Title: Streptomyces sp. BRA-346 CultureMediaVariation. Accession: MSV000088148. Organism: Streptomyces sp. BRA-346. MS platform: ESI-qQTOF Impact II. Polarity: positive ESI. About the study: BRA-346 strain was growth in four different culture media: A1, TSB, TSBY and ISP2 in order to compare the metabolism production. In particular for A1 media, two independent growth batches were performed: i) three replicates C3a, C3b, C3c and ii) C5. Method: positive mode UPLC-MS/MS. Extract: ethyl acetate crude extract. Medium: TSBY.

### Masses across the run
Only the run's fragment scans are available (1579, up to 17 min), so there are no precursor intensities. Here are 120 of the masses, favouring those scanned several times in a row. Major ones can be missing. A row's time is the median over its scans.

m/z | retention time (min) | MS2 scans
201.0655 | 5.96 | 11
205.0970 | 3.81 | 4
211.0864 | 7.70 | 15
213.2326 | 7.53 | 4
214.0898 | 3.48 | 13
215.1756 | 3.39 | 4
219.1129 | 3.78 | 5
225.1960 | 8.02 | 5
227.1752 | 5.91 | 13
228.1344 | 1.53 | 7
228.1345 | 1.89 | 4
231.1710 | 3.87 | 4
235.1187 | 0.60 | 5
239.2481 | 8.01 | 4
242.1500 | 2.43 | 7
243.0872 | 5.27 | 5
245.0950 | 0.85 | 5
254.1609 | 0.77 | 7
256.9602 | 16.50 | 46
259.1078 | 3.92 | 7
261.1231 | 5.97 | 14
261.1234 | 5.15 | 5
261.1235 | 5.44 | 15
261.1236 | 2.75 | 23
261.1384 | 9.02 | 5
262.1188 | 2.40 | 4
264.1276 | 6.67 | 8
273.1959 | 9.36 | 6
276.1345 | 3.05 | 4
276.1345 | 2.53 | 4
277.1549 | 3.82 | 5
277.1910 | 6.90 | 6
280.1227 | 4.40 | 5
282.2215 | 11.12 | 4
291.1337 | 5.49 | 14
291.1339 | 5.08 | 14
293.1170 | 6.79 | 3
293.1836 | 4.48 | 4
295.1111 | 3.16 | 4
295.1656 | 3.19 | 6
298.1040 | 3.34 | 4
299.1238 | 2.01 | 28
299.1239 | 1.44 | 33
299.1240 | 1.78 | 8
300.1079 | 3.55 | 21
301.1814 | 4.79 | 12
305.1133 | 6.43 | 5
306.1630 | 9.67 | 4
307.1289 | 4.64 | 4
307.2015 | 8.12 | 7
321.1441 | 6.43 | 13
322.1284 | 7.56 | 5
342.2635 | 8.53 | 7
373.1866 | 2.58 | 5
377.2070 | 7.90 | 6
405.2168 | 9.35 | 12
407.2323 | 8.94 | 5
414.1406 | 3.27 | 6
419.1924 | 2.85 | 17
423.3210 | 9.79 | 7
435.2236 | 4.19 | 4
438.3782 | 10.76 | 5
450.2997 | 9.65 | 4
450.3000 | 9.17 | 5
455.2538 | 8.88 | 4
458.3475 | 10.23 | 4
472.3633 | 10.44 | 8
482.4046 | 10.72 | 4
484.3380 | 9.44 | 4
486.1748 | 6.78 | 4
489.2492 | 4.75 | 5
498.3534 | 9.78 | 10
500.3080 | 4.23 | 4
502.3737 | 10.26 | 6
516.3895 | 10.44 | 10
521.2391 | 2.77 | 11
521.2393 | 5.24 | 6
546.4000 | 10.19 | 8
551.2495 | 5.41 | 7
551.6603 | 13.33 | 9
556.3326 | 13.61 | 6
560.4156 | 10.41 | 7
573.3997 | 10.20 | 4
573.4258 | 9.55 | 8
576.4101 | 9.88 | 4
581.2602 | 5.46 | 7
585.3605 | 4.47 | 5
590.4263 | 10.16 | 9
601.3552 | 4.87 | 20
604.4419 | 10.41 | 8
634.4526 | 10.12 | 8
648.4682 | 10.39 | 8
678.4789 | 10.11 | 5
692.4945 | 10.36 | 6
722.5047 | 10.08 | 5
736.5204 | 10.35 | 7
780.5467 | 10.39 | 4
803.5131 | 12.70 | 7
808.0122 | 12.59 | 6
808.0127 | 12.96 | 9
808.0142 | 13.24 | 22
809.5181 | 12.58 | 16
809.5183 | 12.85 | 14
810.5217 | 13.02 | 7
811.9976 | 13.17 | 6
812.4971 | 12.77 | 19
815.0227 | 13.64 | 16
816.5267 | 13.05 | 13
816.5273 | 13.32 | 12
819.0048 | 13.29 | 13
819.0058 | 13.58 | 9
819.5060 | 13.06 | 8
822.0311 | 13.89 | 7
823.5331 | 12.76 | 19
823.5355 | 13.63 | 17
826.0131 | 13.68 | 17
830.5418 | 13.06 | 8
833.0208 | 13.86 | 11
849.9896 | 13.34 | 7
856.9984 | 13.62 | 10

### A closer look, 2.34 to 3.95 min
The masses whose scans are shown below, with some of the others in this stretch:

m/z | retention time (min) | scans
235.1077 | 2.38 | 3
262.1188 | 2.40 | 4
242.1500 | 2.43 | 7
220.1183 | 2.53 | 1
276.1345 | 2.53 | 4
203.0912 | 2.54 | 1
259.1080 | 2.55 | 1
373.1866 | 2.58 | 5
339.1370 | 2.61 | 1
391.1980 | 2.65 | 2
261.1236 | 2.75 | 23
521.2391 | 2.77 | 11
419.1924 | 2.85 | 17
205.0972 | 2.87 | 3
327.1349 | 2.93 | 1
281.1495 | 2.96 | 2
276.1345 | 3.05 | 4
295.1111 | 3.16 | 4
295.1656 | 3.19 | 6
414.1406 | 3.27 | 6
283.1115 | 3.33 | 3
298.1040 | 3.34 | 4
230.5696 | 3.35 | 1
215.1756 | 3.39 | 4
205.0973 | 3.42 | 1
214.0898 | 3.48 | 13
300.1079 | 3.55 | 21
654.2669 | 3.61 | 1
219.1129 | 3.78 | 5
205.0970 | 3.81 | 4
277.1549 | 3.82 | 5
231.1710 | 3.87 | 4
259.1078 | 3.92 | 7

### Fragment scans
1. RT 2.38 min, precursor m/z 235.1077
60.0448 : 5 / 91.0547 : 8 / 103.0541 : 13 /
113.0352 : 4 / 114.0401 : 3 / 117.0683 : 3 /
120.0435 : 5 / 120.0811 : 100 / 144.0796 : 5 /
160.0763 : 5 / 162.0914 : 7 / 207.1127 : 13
Ion C12H15N2O3+, likely [M+H]+ of C12H14N2O3; structure open.
Fragment ions: 60.0448 C2H6NO+ (C10H9NO2 lost) | 91.0547 C7H7+ (C5H8N2O3 lost) | 103.0541 C8H7+ (C4H8N2O3 lost) | 120.0435 C7H6NO+ (C5H9NO2 lost) | 120.0811 C8H10N+ (C4H5NO3 lost) | 160.0763 C10H10NO+ (C2H5NO2 lost) | 162.0914 C10H12NO+ (C2H3NO2 lost) | 207.1127 C11H15N2O2+ (CO lost)
Structure candidates for C12H14N2O3 [M+H]+, most likely first: CYCLO(-PHE-SER), O=C1NC(Cc2ccccc2)C(=O)NC1CO 0.43 | 6-benzyl-3-hydroxy-3-methylpiperazine-2,5-dione, CC1(O)NC(=O)C(Cc2ccccc2)NC1=O 0.06 | NC(CO)C1=NC(Cc2ccccc2)C(=O)O1 (in silico) 0.03 | none of these 0.48

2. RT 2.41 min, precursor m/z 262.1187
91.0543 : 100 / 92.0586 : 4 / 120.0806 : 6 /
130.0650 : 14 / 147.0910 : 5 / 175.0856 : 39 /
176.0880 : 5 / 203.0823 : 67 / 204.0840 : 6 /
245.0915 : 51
Ion C13H16N3O3+, likely [M+H]+ of C13H15N3O3; structure open.
Fragment ions: 91.0543 C7H7+ (C6H9N3O3 lost) | 120.0806 C8H10N+ (C5H6N2O3 lost) | 130.0650 C9H8N+ (C4H8N2O3 lost) | 147.0910 C9H11N2+ (C4H5NO3 lost) | 203.0823 C11H11N2O2+ (C2H5NO lost) | 245.0915 C13H13N2O3+ (NH3 lost)
Structure candidates for C13H15N3O3 [M+H]+, most likely first: 2-[(2S,5S)-5-benzyl-3,6-dioxopiperazin-2-yl]acetamide, NC(=O)CC1NC(=O)C(Cc2ccccc2)NC1=O (in silico) 0.21 | none of these 0.79

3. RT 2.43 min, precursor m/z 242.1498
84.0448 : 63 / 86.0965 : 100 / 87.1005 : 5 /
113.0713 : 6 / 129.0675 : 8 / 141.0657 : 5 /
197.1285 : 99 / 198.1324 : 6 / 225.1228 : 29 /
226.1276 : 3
[M+H]+ of C11H19N3O3; a weak lead is CC(C)CC1NC(=O)C(CCC(N)=O)NC1=O or something close to it.
Fragment ions: 84.0448 C4H6NO+ (C7H14N2O2 lost) | 86.0965 C5H12N+ (C6H8N2O3 lost) | 113.0713 C5H9N2O+ (C6H11NO2 lost) | 141.0657 C6H9N2O2+ (C5H11NO lost) | 197.1285 C10H17N2O2+ (CH3NO lost) | 225.1228 C11H17N2O3+ (NH3 lost)

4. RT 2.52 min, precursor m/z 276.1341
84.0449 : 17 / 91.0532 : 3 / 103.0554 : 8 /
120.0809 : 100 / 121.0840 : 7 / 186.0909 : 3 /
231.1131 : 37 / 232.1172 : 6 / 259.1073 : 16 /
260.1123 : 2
Ion formula C14H18N3O3+; adduct and structure open.
Fragment ions: 84.0449 C4H6NO+ (C10H12N2O2 lost) | 120.0809 C8H10N+ (C6H8N2O3 lost) | 231.1131 C13H15N2O2+ (CH3NO lost) | 259.1073 C14H15N2O3+ (NH3 lost)

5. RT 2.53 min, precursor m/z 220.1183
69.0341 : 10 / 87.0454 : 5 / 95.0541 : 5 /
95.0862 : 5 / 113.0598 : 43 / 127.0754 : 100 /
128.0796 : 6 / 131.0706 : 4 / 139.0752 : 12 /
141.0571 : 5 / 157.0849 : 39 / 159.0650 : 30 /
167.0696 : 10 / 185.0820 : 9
Ion formula C9H18NO5+; adduct and structure open.
Fragment ions: 69.0341 C4H5O+ (C5H13NO4 lost) | 95.0862 C7H11+ (C2H7NO5 lost) | 113.0598 C6H9O2+ (C3H9NO3 lost) | 127.0754 C7H11O2+ (C2H7NO3 lost) | 139.0752 C8H11O2+ | 159.0650 C7H11O4+ (C2H7NO lost) | 167.0696 C9H11O3+ (2 H2O + NH3 lost) | 185.0820 C9H13O4+ (H2O + NH3 lost)

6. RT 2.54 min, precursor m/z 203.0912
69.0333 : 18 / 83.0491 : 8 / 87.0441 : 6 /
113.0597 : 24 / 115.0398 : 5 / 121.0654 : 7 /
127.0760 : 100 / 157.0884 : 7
Tentative composition C9H15O5+.
Fragment ions: 69.0333 C4H5O+ (C5H10O4 lost) | 83.0491 C5H7O+ (C4H8O4 lost) | 87.0441 C4H7O2+ (C5H8O3 lost) | 113.0597 C6H9O2+ (C3H6O3 lost) | 115.0398 C5H7O3+ (C4H8O2 lost) | 121.0654 C8H9O+ | 127.0760 C7H11O2+ (C2H4O3 lost)

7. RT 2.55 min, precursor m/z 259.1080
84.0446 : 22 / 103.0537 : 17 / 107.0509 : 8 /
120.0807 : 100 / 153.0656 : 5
Tentative composition C14H15N2O3+.
Fragment ions: 84.0446 C4H6NO+ (C10H9NO2 lost) | 103.0537 C8H7+ (C6H8N2O3 lost) | 120.0807 C8H10N+ (C6H5NO3 lost) | 153.0656 C7H9N2O2+ (C7H6O lost)

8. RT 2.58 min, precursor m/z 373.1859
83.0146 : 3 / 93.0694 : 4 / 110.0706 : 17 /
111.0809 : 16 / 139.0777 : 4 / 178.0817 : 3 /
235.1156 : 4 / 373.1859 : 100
Small ions: 111.0809 C7H11O+, 110.0706 C5H8N3+, 93.0694 C7H9+.

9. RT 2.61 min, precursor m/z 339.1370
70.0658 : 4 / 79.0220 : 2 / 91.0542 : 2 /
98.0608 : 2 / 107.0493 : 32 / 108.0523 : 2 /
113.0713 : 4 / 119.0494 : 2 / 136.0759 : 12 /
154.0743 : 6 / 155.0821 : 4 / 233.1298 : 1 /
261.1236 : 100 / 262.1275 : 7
Tentative composition C16H23N2O4S+.
Fragment ions: 70.0658 C4H8N+ | 107.0493 C7H7O+ | 136.0759 C8H10NO+ | 261.1236 C14H17N2O3+ (C2H6OS lost)

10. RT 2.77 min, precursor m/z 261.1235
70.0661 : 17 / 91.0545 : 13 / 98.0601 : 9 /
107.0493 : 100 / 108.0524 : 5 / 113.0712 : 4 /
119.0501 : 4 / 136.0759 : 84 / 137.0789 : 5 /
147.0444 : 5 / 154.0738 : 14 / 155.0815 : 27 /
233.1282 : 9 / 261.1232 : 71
Level 2: cyclo(tyrosyl-prolyl) | C14H16N2O3 | [M+H]+ | O=C1NC(Cc2ccc(O)cc2)C(=O)N2CCCC12.
Fragment ions: 70.0661 C4H8N+ pyrrolinium (proline/pyrrolidine immonium) | 91.0545 C7H7+ benzyl/tropylium | 98.0601 C5H8NO+ (C9H9NO2 lost) | 107.0493 C7H7O+ hydroxybenzyl | 113.0712 C5H9N2O+ (C9H8O2 lost) | 119.0501 C8H7O+ (C6H10N2O2 lost) | 136.0759 C8H10NO+ tyrosine immonium | 147.0444 C9H7O2+ (C5H10N2O lost) | 154.0738 C7H10N2O2+• | 155.0815 C7H11N2O2+ (C7H6O lost) | 233.1282 C13H17N2O2+ (CO lost) | 261.1232 C14H17N2O3+ precursor

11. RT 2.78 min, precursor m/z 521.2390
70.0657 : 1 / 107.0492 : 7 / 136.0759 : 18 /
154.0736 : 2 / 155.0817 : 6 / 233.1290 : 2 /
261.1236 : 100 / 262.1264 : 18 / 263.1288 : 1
Elutes with scan 10, and together they fit one molecule, C14H16N2O3, as [M+H]+ there and [2M+H]+ here. That would make the ion C28H33N4O6+.
Fragment ions: 107.0492 C7H7O+ | 136.0759 C8H10NO+ | 155.0817 C7H11N2O2+ | 261.1236 C14H17N2O3+

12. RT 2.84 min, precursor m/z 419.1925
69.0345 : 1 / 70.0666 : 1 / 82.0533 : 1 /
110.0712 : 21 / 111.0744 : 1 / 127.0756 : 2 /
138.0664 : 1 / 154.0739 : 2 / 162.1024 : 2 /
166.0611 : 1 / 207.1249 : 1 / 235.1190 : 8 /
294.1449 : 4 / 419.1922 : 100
Ranked ion formulas (unconfirmed): C20H27N4O6+, score 0.50. The first would be C20H26N4O6 as [M+H]+. Assuming C20H27N4O6+: assigned ions: 294.1449 C14H20N3O4+, 235.1190 C11H15N4O2+, 207.1249 C10H15N4O+, 166.0611 C7H8N3O2+, 162.1024 C9H12N3+, 127.0756 C7H11O2+, 110.0712 C5H8N3+.

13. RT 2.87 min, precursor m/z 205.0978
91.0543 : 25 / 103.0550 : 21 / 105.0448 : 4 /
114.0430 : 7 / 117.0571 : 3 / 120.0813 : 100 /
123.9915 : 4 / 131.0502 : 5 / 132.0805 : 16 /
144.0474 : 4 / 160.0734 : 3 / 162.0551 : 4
[M+H]+ of C11H12N2O2; a weak lead is O=C1CNC(=O)C(Cc2ccccc2)N1 or something close to it.
Fragment ions: 91.0543 C7H7+ (C4H6N2O2 lost) | 103.0550 C8H7+ (C3H6N2O2 lost) | 105.0448 C6H5N2+ (C5H8O2 lost) | 120.0813 C8H10N+ (C3H3NO2 lost) | 131.0502 C9H7O+ (C2H6N2O lost) | 132.0805 C9H10N+ (C2H3NO2 lost) | 162.0551 C9H8NO2+ (C2H5N lost)

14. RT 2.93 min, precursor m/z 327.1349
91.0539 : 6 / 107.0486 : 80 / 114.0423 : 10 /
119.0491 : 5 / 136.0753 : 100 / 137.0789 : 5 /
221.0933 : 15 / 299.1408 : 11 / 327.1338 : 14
[M+H]+ of C18H18N2O4; probably O=C1NC(Cc2ccc(O)cc2)C(=O)NC1Cc1ccc(O)cc1 or a near isomer.
Fragment ions: 91.0539 C7H7+ | 107.0486 C7H7O+ | 119.0491 C8H7O+ | 136.0753 C8H10NO+ (C10H9NO3 lost) | 221.0933 C11H13N2O3+ (C7H6O lost) | 327.1338 C18H19N2O4+ precursor

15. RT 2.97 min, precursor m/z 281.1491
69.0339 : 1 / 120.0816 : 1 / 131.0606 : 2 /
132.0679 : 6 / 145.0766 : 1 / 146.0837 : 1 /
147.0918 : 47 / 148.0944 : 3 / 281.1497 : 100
Tentative composition C14H21N2O4+.
Fragment ions: 132.0679 C8H8N2+• | 147.0918 C9H11N2+ (C5H10O4 lost) | 281.1497 C14H21N2O4+ precursor

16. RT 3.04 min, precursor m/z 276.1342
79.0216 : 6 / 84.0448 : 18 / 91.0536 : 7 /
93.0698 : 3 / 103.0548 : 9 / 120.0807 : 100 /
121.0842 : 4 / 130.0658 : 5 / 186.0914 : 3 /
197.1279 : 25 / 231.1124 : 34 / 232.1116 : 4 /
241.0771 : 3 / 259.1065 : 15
[M+H]+ of C14H17N3O3; a weak lead is Cyclo(S-Phe-S-Gln), NC(=O)CCC1NC(=O)C(Cc2ccccc2)NC1=O or something close to it. Likely class: Carboxylic acids and derivatives.
Fragment ions: 84.0448 C4H6NO+ (C10H12N2O2 lost) | 91.0536 C7H7+ (C7H11N3O3 lost) | 103.0548 C8H7+ (C6H11N3O3 lost) | 120.0807 C8H10N+ (C6H8N2O3 lost) | 130.0658 C9H8N+ (C5H10N2O3 lost) | 231.1124 C13H15N2O2+ (CH3NO lost)

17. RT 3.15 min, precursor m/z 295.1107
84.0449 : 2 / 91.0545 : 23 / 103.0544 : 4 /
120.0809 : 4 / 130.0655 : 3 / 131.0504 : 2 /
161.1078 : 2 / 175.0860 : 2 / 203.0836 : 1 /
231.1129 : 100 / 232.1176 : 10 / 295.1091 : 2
Ion C14H19N2O3S+, likely [M+H]+ of C14H18N2O3S; structure open.
Fragment ions: 91.0545 C7H7+ | 103.0544 C8H7+ (C6H12N2O3S lost) | 120.0809 C8H10N+ (C6H9NO3S lost) | 231.1129 C13H15N2O2+ (CH4OS lost) | 295.1091 C14H19N2O3S+ precursor

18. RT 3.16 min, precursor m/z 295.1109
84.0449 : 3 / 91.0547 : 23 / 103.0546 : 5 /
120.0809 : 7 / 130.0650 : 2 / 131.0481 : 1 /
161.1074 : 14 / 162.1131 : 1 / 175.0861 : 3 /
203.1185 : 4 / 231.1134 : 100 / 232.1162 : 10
Ion C14H19N2O3S+, likely [M+H]+ of C14H18N2O3S; structure open.
Fragment ions: 91.0547 C7H7+ | 103.0546 C8H7+ (C6H12N2O3S lost) | 120.0809 C8H10N+ (C6H9NO3S lost) | 161.1074 C10H13N2+ (C4H6O3S lost) | 203.1185 C12H15N2O+ (C2H4O2S lost) | 231.1134 C13H15N2O2+ (CH4OS lost)

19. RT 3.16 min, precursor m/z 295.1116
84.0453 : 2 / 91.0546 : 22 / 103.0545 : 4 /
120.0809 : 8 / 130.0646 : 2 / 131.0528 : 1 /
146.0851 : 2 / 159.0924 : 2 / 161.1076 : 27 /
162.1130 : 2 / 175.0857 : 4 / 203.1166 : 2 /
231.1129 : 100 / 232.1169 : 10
Ion C14H19N2O3S+, likely [M+H]+ of C14H18N2O3S; structure open.
Fragment ions: 91.0546 C7H7+ | 120.0809 C8H10N+ (C6H9NO3S lost) | 161.1076 C10H13N2+ (C4H6O3S lost) | 231.1129 C13H15N2O2+ (CH4OS lost)

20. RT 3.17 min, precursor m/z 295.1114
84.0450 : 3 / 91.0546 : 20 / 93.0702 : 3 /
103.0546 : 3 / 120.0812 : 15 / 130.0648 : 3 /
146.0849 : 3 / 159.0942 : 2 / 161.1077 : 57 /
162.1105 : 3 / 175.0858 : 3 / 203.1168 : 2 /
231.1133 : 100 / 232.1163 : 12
Ion C14H19N2O3S+, likely [M+H]+ of C14H18N2O3S; structure open.
Fragment ions: 91.0546 C7H7+ | 120.0812 C8H10N+ (C6H9NO3S lost) | 161.1077 C10H13N2+ (C4H6O3S lost) | 231.1133 C13H15N2O2+ (CH4OS lost)

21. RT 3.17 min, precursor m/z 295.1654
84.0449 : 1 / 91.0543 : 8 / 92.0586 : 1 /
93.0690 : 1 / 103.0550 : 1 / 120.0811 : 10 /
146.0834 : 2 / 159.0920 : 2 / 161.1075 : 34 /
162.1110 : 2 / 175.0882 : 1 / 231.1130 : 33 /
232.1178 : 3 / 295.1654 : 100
[M+H]+ of C15H22N2O4; probably H-Tyr-Leu-OH, CC(C)CC(NC(=O)C(N)Cc1ccc(O)cc1)C(=O)O or a near isomer. This scan alone may not settle the call.
Fragment ions: 91.0543 C7H7+ | 120.0811 C8H10N+ (C7H13NO4 lost) | 159.0920 C10H11N2+ (C5H12O4 lost) | 161.1075 C10H13N2+ (C5H10O4 lost) | 231.1130 C13H15N2O2+ | 295.1654 C15H23N2O4+ precursor
Structure candidates for C15H22N2O4 [M+H]+, most likely first: H-Tyr-Leu-OH, CC(C)CC(NC(=O)C(N)Cc1ccc(O)cc1)C(=O)O 0.29 | H-Tyr-Ile-OH, CCC(C)C(NC(=O)C(N)Cc1ccc(O)cc1)C(=O)O 0.07 | none of these 0.64

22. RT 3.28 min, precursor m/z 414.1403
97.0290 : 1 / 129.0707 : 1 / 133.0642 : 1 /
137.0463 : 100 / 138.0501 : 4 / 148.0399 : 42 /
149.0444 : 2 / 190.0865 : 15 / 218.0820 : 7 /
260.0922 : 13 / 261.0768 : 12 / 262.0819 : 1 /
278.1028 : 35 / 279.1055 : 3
Reads as metal adduct ion.

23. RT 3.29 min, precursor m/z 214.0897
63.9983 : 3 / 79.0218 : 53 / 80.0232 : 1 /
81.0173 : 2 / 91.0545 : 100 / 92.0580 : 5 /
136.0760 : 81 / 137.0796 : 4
Tentative composition C10H16NO2S+.
Fragment ions: 79.0218 C2H7OS+ (C8H9NO lost) | 91.0545 C7H7+ (C3H9NO2S lost) | 136.0760 C8H10NO+ (C2H6OS lost)

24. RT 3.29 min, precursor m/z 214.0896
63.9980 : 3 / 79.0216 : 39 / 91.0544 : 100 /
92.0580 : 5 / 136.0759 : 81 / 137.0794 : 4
Tentative composition C10H16NO2S+.
Fragment ions: 79.0216 C2H7OS+ (C8H9NO lost) | 91.0544 C7H7+ (C3H9NO2S lost) | 136.0759 C8H10NO+ (C2H6OS lost)

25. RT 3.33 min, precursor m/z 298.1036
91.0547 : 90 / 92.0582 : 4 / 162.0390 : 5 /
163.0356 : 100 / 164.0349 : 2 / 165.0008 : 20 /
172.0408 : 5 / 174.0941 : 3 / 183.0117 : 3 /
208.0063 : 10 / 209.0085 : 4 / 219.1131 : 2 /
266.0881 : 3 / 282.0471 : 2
Small ions: 91.0547 C7H7+. Ranked ion formulas (unconfirmed): C12H16N3O6+, score 0.49.

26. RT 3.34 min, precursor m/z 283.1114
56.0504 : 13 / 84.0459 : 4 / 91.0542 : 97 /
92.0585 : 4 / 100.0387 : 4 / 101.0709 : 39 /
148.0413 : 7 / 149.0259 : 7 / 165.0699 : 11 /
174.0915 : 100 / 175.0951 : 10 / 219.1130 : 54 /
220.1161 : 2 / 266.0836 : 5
Ranked ion formulas (unconfirmed): C13H19N2O3S+, score 0.80. The first would be C13H18N2O3S as [M+H]+. Assuming C13H19N2O3S+: assigned product ions: 266.0836 C13H16NO3S+, 219.1130 C12H15N2O2+, 174.0915 C11H12NO+, 165.0699 C5H13N2O2S+, 101.0709 C4H9N2O+, 91.0542 C7H7+, 56.0504 C3H6N+.

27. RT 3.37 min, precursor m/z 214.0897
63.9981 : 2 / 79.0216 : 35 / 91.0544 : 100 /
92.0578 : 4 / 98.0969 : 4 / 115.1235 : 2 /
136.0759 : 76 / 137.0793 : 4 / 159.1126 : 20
Tentative composition C10H16NO2S+.
Fragment ions: 79.0216 C2H7OS+ (C8H9NO lost) | 91.0544 C7H7+ (C3H9NO2S lost) | 136.0759 C8H10NO+ (C2H6OS lost)

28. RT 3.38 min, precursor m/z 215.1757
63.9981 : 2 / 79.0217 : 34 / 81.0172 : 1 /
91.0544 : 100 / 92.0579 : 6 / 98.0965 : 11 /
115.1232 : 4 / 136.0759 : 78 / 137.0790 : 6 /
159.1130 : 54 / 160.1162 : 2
Ion C11H23N2O2+, likely [M+H]+ of C11H22N2O2; structure open.
Fragment ions: 91.0544 C7H7+ | 98.0965 C6H12N+ (C5H11NO2 lost) | 159.1130 C7H15N2O2+ (C4H8 lost)

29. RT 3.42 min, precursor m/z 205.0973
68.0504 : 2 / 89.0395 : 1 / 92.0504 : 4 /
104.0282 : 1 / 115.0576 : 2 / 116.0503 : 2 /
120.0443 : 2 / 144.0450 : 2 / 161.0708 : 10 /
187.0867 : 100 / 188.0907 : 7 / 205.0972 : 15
Ion C11H13N2O2+, likely [M+H]+ of C11H12N2O2; structure open.
Fragment ions: 161.0708 C9H9N2O+ (C2H4O lost) | 187.0867 C11H11N2O+ (H2O lost) | 205.0972 C11H13N2O2+ precursor
Structure candidates for C11H12N2O2 [M+H]+, most likely first: Pegamine, O=c1nc(CCCO)[nH]c2ccccc12 0.11 | none of these 0.89

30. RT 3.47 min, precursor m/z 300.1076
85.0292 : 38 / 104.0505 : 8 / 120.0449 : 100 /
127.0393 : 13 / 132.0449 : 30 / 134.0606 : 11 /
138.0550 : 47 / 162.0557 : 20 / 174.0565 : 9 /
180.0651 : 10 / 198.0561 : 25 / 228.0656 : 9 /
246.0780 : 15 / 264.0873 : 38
Ion C13H18NO7+, likely [M+H]+ of C13H17NO7; structure open.
Fragment ions: 85.0292 C4H5O2+ | 104.0505 C7H6N+ (C6H12O7 lost) | 120.0449 C7H6NO+ (C6H12O6 lost) | 127.0393 C6H7O3+ (C7H11NO4 lost) | 132.0449 C8H6NO+ (C5H12O6 lost) | 134.0606 C8H8NO+ (C5H10O6 lost) | 138.0550 C7H8NO2+ (C6H10O5 lost) | 162.0557 C9H8NO2+ (C4H10O5 lost) | 180.0651 C9H10NO3+ (C4H8O4 lost) | 198.0561 C12H8NO2+ | 228.0656 C13H10NO3+ | 264.0873 C13H14NO5+ (2 H2O lost)
Structure candidates for C13H17NO7 [M+H]+, most likely first: O=C(O)c1ccccc1NC1OC(CO)C(O)C(O)C1O 0.36 | anthraniloyl-O-glucose, Nc1ccccc1C(=O)OC1OC(CO)C(O)C(O)C1O 0.05 | none of these 0.59

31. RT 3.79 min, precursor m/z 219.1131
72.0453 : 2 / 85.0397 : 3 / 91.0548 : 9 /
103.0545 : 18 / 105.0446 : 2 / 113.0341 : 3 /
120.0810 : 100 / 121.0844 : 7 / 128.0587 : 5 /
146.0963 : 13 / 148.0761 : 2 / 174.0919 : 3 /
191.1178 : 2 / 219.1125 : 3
Ion C12H15N2O2+, likely [M+H]+ of C12H14N2O2; structure open.
Fragment ions: 91.0548 C7H7+ (C5H8N2O2 lost) | 103.0545 C8H7+ (C4H8N2O2 lost) | 120.0810 C8H10N+ (C4H5NO2 lost) | 146.0963 C10H12N+ (C2H3NO2 lost) | 219.1125 C12H15N2O2+ precursor
Structure candidates for C12H14N2O2 [M+H]+, most likely first: Cyclo(L-Phe-Ala), CC1NC(=O)C(Cc2ccccc2)NC1=O 0.45 | none of these 0.55

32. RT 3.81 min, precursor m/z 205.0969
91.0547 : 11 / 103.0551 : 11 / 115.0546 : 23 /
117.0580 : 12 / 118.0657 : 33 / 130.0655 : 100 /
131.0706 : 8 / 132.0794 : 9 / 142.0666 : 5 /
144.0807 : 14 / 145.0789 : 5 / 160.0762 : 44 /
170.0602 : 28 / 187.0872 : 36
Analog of Indolelactic acid (O=C(O)C(O)Cc1c[nH]c2ccccc12); mass difference -0.9840, +HN -O. So [M+H]+ of C11H12N2O2. Likely change: O replaced by NH (such as acid to amide).
Fragment ions: 91.0547 C7H7+ (C4H6N2O2 lost) | 103.0551 C8H7+ (C3H6N2O2 lost) | 115.0546 C9H7+ (C2H6N2O2 lost) | 117.0580 C8H7N+• | 118.0657 C8H8N+ (C3H5NO2 lost) | 130.0655 C9H8N+ (C2H5NO2 lost) | 144.0807 C10H10N+ (CH3NO2 lost) | 160.0762 C10H10NO+ (CH3NO lost) | 170.0602 C11H8NO+ (H2O + NH3 lost) | 187.0872 C11H11N2O+ (H2O lost)

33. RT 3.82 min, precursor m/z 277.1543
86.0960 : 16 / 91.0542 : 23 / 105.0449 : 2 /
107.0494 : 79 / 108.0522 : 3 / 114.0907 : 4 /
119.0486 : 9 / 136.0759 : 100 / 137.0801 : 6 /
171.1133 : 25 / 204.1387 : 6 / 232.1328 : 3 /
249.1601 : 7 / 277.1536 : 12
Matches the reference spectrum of Cyclo(Tyr-Leu). Formula C15H20N2O3, ion [M+H]+, structure C1(=O)NC(Cc2ccc(O)cc2)C(=O)NC1CC(C)C. Regioisomers cannot be ruled out by MS2.
Fragment ions: 86.0960 C5H12N+ (C10H9NO3 lost) | 91.0542 C7H7+ (C8H14N2O3 lost) | 107.0494 C7H7O+ (C8H14N2O2 lost) | 114.0907 C6H12NO+ (C9H9NO2 lost) | 119.0486 C8H7O+ (C7H14N2O2 lost) | 136.0759 C8H10NO+ (C7H11NO2 lost) | 171.1133 C8H15N2O2+ (C7H6O lost) | 204.1387 C13H18NO+ (C2H3NO2 lost) | 232.1328 C14H18NO2+ (CH3NO lost) | 249.1601 C14H21N2O2+ (CO lost) | 277.1536 C15H21N2O3+ precursor

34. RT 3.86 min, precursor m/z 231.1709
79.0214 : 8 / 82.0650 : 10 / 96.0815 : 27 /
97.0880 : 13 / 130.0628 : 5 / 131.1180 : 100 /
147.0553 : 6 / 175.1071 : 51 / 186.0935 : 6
Small ions: 131.1180 C6H15N2O+, 96.0815 C6H10N+, 82.0650 C5H8N+. Ranked ion formulas (unconfirmed): C11H23N2O3+, score 0.29.

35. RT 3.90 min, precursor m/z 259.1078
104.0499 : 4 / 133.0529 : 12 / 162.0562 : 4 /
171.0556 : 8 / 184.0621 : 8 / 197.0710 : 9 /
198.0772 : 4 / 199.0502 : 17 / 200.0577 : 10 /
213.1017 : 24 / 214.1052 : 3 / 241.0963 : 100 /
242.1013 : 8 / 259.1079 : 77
Ion C14H15N2O3+, likely [M+H]+ of C14H14N2O3; structure open.
Fragment ions: 133.0529 C8H7NO+• | 171.0556 C10H7N2O+ (C4H8O2 lost) | 197.0710 C12H9N2O+ (C2H6O2 lost) | 199.0502 C11H7N2O2+ (C3H8O lost) | 200.0577 C11H8N2O2+• | 213.1017 C13H13N2O+ (CH2O2 lost) | 241.0963 C14H13N2O2+ (H2O lost) | 259.1079 C14H15N2O3+ precursor
Structure candidates for C14H14N2O3 [M+H]+, most likely first: CC(C)C1(O)NC(=O)c2c1[nH]c1ccccc1c2=O (in silico) 0.10 | CC(C)C(O)c1nc2c(O)nc3ccccc3c2o1 (in silico) 0.03 | none of these 0.87

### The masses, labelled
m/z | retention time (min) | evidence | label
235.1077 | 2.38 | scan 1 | probably C12H14N2O3 [M+H]+
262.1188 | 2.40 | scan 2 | probably C13H15N3O3 [M+H]+
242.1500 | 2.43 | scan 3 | tentatively CC(C)CC1NC(=O)C(CCC(N)=O)NC1=O or an isomer, C11H19N3O3 [M+H]+
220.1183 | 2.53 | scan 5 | C9H18NO5+
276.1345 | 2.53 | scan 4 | C14H18N3O3+
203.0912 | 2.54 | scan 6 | tentatively C9H15O5+
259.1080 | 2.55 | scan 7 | tentatively C14H15N2O3+
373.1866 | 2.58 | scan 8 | unlabelled
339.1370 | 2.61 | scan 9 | tentatively C16H23N2O4S+
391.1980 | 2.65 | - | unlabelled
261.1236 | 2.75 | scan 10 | putatively cyclo(tyrosyl-prolyl), C14H16N2O3 [M+H]+
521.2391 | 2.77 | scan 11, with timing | probably [2M+H]+ of the molecule that gives 261.1236 (putatively cyclo(tyrosyl-prolyl))
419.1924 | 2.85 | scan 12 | unlabelled
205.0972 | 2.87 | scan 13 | tentatively O=C1CNC(=O)C(Cc2ccccc2)N1 or an isomer, C11H12N2O2 [M+H]+
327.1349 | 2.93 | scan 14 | likely O=C1NC(Cc2ccc(O)cc2)C(=O)NC1Cc1ccc(O)cc1 or an isomer, C18H18N2O4 [M+H]+
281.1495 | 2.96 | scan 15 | tentatively C14H21N2O4+
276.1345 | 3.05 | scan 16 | tentatively Cyclo(S-Phe-S-Gln) or an isomer, C14H17N3O3 [M+H]+
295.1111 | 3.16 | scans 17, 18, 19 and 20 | probably C14H18N2O3S [M+H]+
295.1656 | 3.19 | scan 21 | likely H-Tyr-Leu-OH or an isomer, C15H22N2O4 [M+H]+
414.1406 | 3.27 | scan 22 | probably a metal adduct ion
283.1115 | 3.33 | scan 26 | unlabelled
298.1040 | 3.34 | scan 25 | unlabelled
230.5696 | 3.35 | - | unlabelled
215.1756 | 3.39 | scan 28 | probably C11H22N2O2 [M+H]+
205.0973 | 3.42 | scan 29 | probably C11H12N2O2 [M+H]+
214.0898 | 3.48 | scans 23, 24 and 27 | tentatively C10H16NO2S+
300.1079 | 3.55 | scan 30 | probably C13H17NO7 [M+H]+
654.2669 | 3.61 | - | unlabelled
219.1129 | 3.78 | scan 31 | probably C12H14N2O2 [M+H]+
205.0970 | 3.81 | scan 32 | probably C11H12N2O2 [M+H]+
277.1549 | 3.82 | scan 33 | putatively Cyclo(Tyr-Leu) or an isomer, C15H20N2O3 [M+H]+
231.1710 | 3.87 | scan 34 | unlabelled
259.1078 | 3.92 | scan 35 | probably C14H14N2O3 [M+H]+

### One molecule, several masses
- At 2.75 min, 2 masses probably come from one molecule, putatively cyclo(tyrosyl-prolyl) (C14H16N2O3): 261.1236 [M+H]+ and 521.2391 [2M+H]+.